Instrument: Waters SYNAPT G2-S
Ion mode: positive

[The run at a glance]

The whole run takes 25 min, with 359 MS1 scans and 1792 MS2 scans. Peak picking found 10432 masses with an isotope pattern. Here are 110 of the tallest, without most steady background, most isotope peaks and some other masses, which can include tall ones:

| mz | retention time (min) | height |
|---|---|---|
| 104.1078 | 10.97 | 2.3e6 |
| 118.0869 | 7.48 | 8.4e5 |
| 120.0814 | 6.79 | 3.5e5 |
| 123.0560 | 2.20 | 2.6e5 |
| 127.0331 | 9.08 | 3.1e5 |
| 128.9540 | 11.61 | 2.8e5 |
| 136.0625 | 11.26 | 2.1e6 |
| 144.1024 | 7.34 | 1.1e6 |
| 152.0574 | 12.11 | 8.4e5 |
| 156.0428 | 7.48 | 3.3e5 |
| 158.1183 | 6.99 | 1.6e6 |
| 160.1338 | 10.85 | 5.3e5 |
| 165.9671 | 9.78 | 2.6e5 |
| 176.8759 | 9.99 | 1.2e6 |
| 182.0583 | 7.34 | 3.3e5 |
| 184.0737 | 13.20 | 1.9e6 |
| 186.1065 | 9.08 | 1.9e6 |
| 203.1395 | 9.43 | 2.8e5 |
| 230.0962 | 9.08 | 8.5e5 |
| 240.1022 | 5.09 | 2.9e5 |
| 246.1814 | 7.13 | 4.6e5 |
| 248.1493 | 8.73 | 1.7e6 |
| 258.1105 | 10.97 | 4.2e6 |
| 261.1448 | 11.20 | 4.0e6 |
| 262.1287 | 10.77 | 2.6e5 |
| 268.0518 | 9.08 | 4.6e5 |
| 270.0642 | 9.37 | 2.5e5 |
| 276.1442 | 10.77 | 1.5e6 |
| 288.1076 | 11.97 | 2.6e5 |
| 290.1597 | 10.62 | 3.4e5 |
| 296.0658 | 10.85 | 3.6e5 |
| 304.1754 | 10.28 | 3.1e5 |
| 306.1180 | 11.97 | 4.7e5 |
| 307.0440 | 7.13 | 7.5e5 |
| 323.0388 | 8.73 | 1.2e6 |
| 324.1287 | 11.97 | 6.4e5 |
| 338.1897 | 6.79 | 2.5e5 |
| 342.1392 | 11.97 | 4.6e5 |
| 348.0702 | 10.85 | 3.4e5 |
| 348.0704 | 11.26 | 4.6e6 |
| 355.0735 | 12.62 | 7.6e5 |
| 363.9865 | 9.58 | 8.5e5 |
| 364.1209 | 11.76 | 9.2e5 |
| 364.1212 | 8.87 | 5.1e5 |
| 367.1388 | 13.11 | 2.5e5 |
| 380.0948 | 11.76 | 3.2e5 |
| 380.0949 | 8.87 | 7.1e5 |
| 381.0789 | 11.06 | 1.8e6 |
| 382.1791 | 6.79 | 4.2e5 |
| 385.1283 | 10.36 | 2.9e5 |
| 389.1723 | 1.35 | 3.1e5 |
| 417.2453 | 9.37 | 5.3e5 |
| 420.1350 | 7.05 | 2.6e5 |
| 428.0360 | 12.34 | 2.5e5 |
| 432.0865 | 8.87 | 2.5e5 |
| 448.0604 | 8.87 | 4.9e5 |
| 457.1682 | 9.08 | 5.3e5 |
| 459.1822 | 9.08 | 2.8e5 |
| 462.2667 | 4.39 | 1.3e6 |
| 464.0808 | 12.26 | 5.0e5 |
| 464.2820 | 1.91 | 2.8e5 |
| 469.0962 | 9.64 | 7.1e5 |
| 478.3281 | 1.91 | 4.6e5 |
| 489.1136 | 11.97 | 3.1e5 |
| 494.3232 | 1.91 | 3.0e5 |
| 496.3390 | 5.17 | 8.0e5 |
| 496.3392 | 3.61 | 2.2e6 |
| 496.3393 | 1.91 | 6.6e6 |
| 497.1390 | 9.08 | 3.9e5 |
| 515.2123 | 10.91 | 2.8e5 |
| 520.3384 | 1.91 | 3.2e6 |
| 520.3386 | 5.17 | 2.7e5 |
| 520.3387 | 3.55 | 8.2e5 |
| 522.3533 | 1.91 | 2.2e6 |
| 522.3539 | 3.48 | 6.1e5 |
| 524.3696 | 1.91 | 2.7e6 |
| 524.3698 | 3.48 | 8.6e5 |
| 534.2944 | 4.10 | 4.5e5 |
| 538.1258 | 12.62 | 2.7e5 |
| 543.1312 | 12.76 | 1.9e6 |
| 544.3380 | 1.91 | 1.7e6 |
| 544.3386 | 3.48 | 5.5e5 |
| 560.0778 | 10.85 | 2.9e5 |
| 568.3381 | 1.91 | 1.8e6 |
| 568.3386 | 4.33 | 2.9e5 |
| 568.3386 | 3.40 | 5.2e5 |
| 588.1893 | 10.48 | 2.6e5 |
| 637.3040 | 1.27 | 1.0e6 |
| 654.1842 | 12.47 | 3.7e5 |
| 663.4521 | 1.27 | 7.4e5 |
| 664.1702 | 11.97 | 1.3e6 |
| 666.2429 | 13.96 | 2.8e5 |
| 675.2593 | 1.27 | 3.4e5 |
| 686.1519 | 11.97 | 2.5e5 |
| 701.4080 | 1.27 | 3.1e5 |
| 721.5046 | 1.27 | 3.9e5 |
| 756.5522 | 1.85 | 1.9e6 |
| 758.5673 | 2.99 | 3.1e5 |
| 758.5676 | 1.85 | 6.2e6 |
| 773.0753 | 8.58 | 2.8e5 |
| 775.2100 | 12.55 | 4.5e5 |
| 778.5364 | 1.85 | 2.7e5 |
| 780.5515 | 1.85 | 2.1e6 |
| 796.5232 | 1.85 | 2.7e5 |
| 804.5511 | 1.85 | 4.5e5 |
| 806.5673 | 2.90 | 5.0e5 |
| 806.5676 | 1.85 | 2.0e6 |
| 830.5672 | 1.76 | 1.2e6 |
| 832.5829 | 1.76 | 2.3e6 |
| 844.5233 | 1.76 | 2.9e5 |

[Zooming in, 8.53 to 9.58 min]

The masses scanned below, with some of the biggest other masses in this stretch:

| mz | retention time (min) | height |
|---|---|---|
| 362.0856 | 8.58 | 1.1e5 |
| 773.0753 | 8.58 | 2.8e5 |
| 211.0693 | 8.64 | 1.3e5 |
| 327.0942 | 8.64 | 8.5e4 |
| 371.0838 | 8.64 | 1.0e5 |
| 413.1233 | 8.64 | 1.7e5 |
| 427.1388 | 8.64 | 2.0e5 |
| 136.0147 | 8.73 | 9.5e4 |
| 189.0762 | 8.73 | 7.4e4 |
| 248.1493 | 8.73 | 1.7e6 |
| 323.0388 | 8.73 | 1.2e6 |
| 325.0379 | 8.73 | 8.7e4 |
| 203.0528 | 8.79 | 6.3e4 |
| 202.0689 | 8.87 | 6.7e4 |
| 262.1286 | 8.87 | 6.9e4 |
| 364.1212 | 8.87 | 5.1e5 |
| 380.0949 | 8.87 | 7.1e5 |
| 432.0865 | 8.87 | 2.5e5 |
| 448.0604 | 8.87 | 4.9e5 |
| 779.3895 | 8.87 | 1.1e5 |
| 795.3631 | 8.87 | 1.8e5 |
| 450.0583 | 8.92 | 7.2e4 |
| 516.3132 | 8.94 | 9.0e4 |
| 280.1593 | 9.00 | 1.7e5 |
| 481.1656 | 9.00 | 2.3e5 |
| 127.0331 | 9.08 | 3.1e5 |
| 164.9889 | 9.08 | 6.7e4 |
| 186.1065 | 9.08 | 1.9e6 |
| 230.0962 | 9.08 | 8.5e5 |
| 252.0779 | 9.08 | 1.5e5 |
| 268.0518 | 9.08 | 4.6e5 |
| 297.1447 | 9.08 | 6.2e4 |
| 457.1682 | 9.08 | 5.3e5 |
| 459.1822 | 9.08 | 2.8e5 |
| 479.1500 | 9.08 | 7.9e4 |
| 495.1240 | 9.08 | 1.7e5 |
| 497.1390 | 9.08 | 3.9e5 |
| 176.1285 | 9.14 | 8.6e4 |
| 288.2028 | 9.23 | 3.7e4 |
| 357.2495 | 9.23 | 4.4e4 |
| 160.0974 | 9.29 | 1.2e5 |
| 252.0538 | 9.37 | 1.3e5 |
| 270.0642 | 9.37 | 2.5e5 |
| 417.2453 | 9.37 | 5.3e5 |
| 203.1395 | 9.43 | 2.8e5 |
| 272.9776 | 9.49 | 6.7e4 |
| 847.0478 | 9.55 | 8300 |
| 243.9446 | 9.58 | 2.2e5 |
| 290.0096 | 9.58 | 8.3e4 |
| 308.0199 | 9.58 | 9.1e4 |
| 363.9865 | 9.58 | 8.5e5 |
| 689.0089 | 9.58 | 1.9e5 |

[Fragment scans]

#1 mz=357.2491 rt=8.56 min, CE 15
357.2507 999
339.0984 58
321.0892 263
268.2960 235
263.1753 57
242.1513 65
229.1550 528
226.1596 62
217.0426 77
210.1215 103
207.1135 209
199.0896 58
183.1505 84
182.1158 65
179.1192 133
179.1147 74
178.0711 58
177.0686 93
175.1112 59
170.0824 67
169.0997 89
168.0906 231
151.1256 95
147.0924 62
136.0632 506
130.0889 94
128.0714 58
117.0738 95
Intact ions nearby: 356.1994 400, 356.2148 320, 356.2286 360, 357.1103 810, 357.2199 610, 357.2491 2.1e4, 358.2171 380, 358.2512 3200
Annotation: Small ions: 170.0824 C8H12NO3+, 147.0924 C9H11N2+, 128.0714 C6H10NO2+.

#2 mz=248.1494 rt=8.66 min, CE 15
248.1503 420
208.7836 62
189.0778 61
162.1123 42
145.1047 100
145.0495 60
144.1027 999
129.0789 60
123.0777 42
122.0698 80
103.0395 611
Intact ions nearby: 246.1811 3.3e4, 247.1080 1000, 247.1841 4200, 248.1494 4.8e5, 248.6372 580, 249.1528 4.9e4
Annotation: A weak lead: CAR 4:0;O, C11H21NO5, [M+H]+. A better scan would help confirm this. Confidence 0.54.
Peaks: m/z 103.0395 C4H7O3+ | m/z 144.1027 C7H14NO2+ | m/z 145.0495 C6H9O4+ | m/z 162.1123 C7H16NO3+ loss of C4H6O2 | m/z 248.1503 precursor

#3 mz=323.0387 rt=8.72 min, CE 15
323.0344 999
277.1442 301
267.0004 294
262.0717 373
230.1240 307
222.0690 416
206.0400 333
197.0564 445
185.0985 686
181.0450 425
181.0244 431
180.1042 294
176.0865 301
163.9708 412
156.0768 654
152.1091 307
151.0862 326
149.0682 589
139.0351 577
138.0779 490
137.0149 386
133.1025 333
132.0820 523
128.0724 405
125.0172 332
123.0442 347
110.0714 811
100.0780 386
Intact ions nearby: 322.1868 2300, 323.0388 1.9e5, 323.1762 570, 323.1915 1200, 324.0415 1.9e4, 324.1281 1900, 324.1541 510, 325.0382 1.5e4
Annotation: Small ions: 156.0768 C6H10N3O2+, 110.0714 C5H8N3+. Often a marker: 110.0714 (histidine immonium); isomers are possible.

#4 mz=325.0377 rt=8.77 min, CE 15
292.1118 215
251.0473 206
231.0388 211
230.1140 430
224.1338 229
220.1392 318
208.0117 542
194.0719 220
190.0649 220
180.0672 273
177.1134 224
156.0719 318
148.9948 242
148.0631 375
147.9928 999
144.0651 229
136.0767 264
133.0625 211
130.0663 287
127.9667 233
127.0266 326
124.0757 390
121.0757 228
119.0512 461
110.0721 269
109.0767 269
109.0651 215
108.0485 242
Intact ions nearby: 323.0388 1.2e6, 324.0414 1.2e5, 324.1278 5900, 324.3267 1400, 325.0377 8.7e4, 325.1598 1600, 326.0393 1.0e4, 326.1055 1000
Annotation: Small ions: 109.0767 C6H9N2+.

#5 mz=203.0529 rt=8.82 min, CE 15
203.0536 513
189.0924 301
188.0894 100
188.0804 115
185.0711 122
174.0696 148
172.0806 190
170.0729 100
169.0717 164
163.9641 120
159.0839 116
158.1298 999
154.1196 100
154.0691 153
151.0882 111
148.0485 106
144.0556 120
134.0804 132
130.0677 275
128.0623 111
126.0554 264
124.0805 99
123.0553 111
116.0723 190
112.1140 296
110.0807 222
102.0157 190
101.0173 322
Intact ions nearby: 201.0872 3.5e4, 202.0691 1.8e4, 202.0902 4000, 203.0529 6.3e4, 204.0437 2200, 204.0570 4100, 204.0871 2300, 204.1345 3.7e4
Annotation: Small ions: 144.0556 C8H6N3+.

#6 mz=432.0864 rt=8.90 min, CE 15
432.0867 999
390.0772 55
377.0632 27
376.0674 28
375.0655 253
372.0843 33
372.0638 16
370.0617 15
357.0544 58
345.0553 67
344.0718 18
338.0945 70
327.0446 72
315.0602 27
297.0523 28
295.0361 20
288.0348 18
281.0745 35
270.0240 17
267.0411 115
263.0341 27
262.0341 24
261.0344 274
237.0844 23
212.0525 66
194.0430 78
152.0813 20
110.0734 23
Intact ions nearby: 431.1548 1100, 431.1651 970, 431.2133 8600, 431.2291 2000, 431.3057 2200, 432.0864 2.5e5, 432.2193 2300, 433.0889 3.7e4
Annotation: C14H23N3NaO7S2+; most likely C14H23N3O7S2 as [M+Na]+. No structure assigned. Confidence 0.92.
Candidates for C14H23N3O7S2 [M+Na]+, with the chance of each: 0.20 CCSSCC(NC(=O)CCC(NC(C)=O)C(=O)O)C(=O)NCC(=O)O (in silico) | 0.80 none of these
Peaks: m/z 263.0341 C8H11N2O6S+ | m/z 267.0411 C9H12N2NaO4S+ | m/z 281.0745 C10H14N2NaO6+ | m/z 288.0348 C9H15NNaO4S2+ | m/z 295.0361 C10H12N2NaO5S+ | m/z 297.0523 C10H14N2NaO5S+ | m/z 327.0446 C11H16N2NaO4S2+ | m/z 344.0718 C11H19N3NaO4S2+ loss of C3H4O3 | m/z 345.0553 C11H18N2NaO5S2+ loss of C3H5NO2 | m/z 372.0843 C12H19N3NaO7S+ loss of C2H4S | m/z 375.0655 C12H20N2NaO6S2+ loss of C2H3NO | m/z 390.0772 C12H21N3NaO6S2+ loss of C2H2O | m/z 432.0867 precursor

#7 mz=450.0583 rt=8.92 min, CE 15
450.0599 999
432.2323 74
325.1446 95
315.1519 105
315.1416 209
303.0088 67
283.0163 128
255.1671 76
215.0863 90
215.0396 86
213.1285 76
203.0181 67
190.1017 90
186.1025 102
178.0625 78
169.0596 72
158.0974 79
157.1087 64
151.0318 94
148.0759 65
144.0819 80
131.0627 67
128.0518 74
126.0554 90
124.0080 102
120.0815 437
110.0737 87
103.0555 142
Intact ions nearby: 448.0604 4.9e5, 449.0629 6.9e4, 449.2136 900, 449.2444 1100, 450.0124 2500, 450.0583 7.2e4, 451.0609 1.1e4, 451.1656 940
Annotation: Small ions: 158.0974 C11H12N+, 157.1087 C6H13N4O+, 144.0819 C10H10N+, 120.0815 C8H10N+, 103.0555 C8H7+. Often a marker: 120.0815 (phenylalanine immonium); isomers are possible.

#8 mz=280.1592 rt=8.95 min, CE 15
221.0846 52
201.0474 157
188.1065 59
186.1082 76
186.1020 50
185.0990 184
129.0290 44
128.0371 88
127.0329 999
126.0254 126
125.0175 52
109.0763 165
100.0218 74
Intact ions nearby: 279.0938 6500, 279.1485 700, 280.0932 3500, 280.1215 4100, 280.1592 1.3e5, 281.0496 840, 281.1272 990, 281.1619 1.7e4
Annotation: Tentative formulas, best first: C13H22N5S+ 0.12. Small ions: 109.0763 C6H9N2+.

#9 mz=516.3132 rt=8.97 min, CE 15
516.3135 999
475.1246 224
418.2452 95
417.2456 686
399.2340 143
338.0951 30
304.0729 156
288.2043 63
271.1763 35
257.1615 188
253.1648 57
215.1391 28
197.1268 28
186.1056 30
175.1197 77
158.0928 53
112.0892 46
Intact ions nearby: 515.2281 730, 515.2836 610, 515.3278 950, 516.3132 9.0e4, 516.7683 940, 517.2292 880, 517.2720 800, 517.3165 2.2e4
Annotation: C22H42N7O7+; most likely C22H41N7O7 as [M+H]+. No structure assigned. Confidence 0.83.
Peaks: m/z 158.0928 C6H12N3O2+ | m/z 175.1197 C6H15N4O2+ | m/z 253.1648 C11H25O6+ | m/z 257.1615 C11H21N4O3+ | m/z 288.2043 C12H26N5O3+ | m/z 417.2456 C17H33N6O6+ loss of C5H9NO | m/z 418.2452 C21H32N5O4+ | m/z 516.3135 precursor

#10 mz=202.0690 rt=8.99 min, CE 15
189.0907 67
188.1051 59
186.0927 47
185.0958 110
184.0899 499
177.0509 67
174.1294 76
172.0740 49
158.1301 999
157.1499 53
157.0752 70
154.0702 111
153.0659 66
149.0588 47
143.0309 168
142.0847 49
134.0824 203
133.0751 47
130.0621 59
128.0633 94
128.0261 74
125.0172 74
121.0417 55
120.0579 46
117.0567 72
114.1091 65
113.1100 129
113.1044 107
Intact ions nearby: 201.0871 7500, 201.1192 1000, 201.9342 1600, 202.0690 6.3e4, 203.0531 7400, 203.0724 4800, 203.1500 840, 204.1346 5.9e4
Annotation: Small ions: 134.0824 C5H12NO3+.

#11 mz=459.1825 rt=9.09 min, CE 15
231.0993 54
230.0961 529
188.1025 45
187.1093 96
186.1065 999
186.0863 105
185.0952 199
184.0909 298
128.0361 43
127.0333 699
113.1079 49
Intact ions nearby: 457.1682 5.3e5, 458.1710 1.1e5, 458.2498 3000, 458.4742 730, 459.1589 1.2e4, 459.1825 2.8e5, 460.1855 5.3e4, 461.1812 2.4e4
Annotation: Best ion formula, uncertain: C18H31N6O4S2+. Confidence 0.57.
Peaks: m/z 113.1079 C6H13N2+ | m/z 127.0333 C5H7N2S+ | m/z 184.0909 C8H14N3S+ | m/z 185.0952 C11H11N3+• | m/z 186.1065 C8H16N3S+ | m/z 230.0961 C9H16N3O2S+

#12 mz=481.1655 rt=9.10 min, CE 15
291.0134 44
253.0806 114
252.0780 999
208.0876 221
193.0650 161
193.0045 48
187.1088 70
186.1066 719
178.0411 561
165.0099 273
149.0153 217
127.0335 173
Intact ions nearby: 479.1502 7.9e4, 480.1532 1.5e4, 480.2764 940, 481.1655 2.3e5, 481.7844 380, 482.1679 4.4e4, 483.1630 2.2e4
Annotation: [2M+Na]+ of C9H15N3O2S; a weak lead is Ergothioneine, C[N+](C)(C)C(Cc1cnc([S-])[nH]1)C(=O)O or something close to it. This ion alone may not settle the call. Confidence 0.57.
Peaks: m/z 127.0335 C5H7N2S+ | m/z 149.0153 C5H6N2NaS+ | m/z 165.0099 C5H6N2NaOS+ | m/z 186.1066 C8H16N3S+ | m/z 291.0134 C12H12NaO3S2+

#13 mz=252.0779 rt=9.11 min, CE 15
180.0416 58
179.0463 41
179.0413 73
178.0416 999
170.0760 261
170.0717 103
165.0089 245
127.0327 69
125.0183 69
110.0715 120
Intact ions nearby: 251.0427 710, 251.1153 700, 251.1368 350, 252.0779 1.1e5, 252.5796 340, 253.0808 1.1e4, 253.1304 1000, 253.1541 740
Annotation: Tentatively Ergothioneine, C[N+](C)(C)C(Cc1cnc([S-])[nH]1)C(=O)O (C9H15N3O2S, [M+Na]+). Confidence 0.69. Class: Carboxylic acids and derivatives. This ion alone may not settle the call.
Peaks: m/z 110.0715 C5H8N3+ | m/z 125.0183 C5H5N2S+ | m/z 127.0327 C5H7N2S+ | m/z 170.0760 C7H12N3S+ loss of C2H3NaO2 | m/z 178.0416 C6H9N3NaS+ loss of C3H6O2

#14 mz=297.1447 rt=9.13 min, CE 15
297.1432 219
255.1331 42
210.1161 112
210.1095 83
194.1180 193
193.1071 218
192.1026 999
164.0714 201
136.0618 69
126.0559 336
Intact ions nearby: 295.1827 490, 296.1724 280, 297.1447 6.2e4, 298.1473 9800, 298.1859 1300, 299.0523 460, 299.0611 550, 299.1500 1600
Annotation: Best ion formula, uncertain: C14H21N2O5+. Confidence 0.68. Class: Carboxylic acids and derivatives.
Candidates for C14H20N2O5 [M+H]+, with the chance of each: 0.09 CC(=O)NC(CCCCn1cc(O)c(=O)cc1C)C(=O)O (in silico) | 0.04 CC(=O)NC(CCCCn1ccc(=O)c(O)c1C)C(=O)O (in silico) | 0.87 none of these
Peaks: m/z 126.0559 C6H8NO2+ | m/z 136.0618 C4H10NO4+ | m/z 164.0714 C9H10NO2+ | m/z 192.1026 C11H14NO2+ | m/z 194.1180 C11H16NO2+ | m/z 297.1432 precursor

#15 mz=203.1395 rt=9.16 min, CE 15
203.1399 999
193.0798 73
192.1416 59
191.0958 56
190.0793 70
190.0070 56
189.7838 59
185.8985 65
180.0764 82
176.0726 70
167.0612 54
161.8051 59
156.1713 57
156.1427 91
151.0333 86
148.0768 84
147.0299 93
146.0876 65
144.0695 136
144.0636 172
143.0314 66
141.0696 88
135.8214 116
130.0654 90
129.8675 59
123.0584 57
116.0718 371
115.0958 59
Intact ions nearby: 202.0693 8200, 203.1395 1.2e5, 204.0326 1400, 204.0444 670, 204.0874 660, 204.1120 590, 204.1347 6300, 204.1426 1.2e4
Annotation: Small ions: 116.0718 C5H10NO2+.

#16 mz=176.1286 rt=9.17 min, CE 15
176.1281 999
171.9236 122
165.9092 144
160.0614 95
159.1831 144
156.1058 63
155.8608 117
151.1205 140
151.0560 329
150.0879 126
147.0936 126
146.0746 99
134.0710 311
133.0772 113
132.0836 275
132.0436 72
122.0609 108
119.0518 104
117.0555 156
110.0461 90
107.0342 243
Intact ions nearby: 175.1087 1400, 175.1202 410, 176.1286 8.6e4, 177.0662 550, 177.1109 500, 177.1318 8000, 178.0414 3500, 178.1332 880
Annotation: Best ion formula, uncertain: C8H18NO3+. A better scan would help confirm this. Some main peaks are unassigned, so the spectrum may be mixed.

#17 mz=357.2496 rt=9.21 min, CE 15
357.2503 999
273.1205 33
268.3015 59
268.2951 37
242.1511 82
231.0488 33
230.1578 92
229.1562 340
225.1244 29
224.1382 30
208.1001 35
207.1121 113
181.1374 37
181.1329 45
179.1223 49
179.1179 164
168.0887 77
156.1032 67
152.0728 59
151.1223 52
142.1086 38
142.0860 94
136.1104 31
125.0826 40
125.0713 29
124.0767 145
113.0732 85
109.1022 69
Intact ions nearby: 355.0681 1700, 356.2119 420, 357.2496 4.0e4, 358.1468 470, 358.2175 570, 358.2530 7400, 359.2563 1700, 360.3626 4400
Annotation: Tentative formulas, best first: C17H33N4O4+ 0.11. Small ions: 156.1032 C8H14NO2+, 142.1086 C5H12N5+, 124.0767 C7H10NO+, 109.1022 C8H13+.

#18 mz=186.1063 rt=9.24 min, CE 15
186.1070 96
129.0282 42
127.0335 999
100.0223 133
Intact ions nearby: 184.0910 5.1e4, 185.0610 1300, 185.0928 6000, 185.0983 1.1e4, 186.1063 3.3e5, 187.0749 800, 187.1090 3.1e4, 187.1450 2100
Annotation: Best ion formula, uncertain: C8H16N3S+. Confidence 0.81.
Peaks: m/z 100.0223 C4H6NS+ loss of C4H10N2 | m/z 127.0335 C5H7N2S+ loss of C3H9N | m/z 186.1070 precursor

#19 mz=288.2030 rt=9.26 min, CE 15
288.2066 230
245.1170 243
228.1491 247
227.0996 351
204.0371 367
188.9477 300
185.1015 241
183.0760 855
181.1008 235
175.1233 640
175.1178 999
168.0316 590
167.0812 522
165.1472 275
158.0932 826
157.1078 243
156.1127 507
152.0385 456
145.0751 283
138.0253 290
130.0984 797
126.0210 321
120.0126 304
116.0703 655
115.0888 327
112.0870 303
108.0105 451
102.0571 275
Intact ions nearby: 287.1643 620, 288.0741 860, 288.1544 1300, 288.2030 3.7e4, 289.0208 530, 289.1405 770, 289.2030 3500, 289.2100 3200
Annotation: Small ions: 158.0932 C6H12N3O2+, 112.0870 C5H10N3+.

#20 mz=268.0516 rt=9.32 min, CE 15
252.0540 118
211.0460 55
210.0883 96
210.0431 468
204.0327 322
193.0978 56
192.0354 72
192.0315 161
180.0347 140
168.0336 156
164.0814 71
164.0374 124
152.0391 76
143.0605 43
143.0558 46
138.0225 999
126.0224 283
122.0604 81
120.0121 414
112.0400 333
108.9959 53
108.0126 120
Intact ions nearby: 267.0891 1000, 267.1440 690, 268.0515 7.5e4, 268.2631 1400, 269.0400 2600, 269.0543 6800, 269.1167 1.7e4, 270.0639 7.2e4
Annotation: This mass peaks at the same time as that of scan 13, and together they fit one molecule, C9H15N3O2S, as [M+Na]+ there and [M+K]+ here. The ion is then C9H15KN3O2S+.

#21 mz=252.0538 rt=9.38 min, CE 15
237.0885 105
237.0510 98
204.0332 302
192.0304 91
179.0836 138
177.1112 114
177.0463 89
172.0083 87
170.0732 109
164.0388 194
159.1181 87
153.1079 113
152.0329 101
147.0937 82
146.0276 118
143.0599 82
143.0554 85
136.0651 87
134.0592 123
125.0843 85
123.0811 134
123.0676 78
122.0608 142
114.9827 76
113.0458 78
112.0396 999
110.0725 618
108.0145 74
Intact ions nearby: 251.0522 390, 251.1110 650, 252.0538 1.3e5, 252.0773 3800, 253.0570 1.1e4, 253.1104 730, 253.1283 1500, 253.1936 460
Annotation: Composition C8H14NO6S+; not identified further. This ion alone may not settle the call. Confidence 0.91.
Peaks: m/z 112.0396 C5H6NO2+ | m/z 122.0608 C7H8NO+ | m/z 123.0811 C8H11O+ | m/z 146.0276 C5H8NO2S+ | m/z 164.0388 C5H10NO3S+ loss of C3H4O3 | m/z 204.0332 C7H10NO4S+ loss of CH4O2

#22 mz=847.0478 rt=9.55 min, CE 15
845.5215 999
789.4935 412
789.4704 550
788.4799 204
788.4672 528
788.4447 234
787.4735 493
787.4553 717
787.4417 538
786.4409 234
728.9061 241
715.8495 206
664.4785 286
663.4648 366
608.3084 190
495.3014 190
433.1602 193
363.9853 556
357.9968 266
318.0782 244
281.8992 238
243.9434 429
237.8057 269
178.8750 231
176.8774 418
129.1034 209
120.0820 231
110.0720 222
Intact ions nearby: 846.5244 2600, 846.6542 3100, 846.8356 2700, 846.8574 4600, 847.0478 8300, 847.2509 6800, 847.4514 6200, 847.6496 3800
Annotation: Small ions: 129.1034 C6H13N2O+, 120.0820 C8H10N+. Often a marker: 120.0820 (phenylalanine immonium); isomers are possible. The spectrum may be mixed.

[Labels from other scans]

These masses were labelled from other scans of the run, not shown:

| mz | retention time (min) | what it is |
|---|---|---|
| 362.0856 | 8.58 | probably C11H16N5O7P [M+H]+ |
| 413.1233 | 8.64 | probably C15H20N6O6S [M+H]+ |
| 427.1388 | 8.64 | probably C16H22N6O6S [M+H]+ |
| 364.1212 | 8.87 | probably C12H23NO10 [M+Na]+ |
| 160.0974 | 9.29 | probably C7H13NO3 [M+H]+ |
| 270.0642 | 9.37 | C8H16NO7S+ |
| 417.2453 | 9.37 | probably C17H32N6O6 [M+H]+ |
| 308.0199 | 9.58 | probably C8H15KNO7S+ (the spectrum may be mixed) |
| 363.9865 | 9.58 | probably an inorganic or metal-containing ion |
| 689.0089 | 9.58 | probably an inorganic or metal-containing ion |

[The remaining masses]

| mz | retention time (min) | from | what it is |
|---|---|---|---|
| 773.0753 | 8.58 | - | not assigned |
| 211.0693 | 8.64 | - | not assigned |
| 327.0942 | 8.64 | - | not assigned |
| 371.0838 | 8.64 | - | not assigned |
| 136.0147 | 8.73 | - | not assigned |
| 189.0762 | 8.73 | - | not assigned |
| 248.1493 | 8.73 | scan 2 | tentatively CAR 4:0;O, C11H21NO5 [M+H]+ |
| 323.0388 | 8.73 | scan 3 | not assigned |
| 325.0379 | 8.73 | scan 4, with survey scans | probably an isotope peak of 323.0388 |
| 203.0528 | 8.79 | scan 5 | not assigned |
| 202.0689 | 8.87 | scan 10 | not assigned |
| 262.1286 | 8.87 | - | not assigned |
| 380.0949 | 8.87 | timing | probably [M+K]+ of the molecule that gives 364.1212 (C12H23NO10) |
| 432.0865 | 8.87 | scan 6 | probably C14H23N3O7S2 [M+Na]+ |
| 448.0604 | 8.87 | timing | probably [M+K]+ of the molecule that gives 432.0865 (C14H23N3O7S2) |
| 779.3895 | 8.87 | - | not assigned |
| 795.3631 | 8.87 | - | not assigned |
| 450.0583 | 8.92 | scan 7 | not assigned |
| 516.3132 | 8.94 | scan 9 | probably C22H41N7O7 [M+H]+ |
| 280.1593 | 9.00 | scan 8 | not assigned |
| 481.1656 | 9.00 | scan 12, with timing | probably [2M+Na]+ of the molecule that gives 252.0779 (tentatively Ergothioneine) |
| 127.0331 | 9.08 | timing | probably an in-source fragment of the molecule that gives 186.1065 (tentatively C8H16N3S+) |
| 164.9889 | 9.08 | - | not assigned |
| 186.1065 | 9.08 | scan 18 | tentatively C8H16N3S+ |
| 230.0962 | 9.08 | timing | probably [M+H]+ of the molecule that gives 252.0779 (tentatively Ergothioneine) |
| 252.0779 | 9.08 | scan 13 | tentatively Ergothioneine, C9H15N3O2S [M+Na]+ |
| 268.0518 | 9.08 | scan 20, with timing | probably [M+K]+ of the molecule that gives 252.0779 (tentatively Ergothioneine) |
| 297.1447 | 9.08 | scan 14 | tentatively C14H21N2O5+ |
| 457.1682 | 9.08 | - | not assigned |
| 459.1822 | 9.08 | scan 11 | tentatively C18H31N6O4S2+ |
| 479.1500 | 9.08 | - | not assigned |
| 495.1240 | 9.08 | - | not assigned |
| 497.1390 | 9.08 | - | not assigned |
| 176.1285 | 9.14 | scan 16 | tentatively C8H18NO3+ (the spectrum may be mixed) |
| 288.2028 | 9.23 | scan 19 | not assigned |
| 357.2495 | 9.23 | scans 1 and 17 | not assigned |
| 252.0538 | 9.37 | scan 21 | probably C8H14NO6S+ |
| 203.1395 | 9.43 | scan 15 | not assigned |
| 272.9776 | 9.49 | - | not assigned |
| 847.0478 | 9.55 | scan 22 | not assigned |
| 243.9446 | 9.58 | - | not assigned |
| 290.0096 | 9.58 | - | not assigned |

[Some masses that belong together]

- At 8.87 min, 2 masses probably come from one molecule, C14H23N3O7S2: 432.0865 [M+Na]+ and 448.0604 [M+K]+.
- At 8.87 min, 2 masses probably come from one molecule, C12H23NO10: 364.1212 [M+Na]+ and 380.0949 [M+K]+.
- At 9.08 min, 4 masses probably come from one molecule, tentatively Ergothioneine (C9H15N3O2S): 252.0779 [M+Na]+, 230.0962 [M+H]+, 268.0518 [M+K]+ and 481.1656 [2M+Na]+.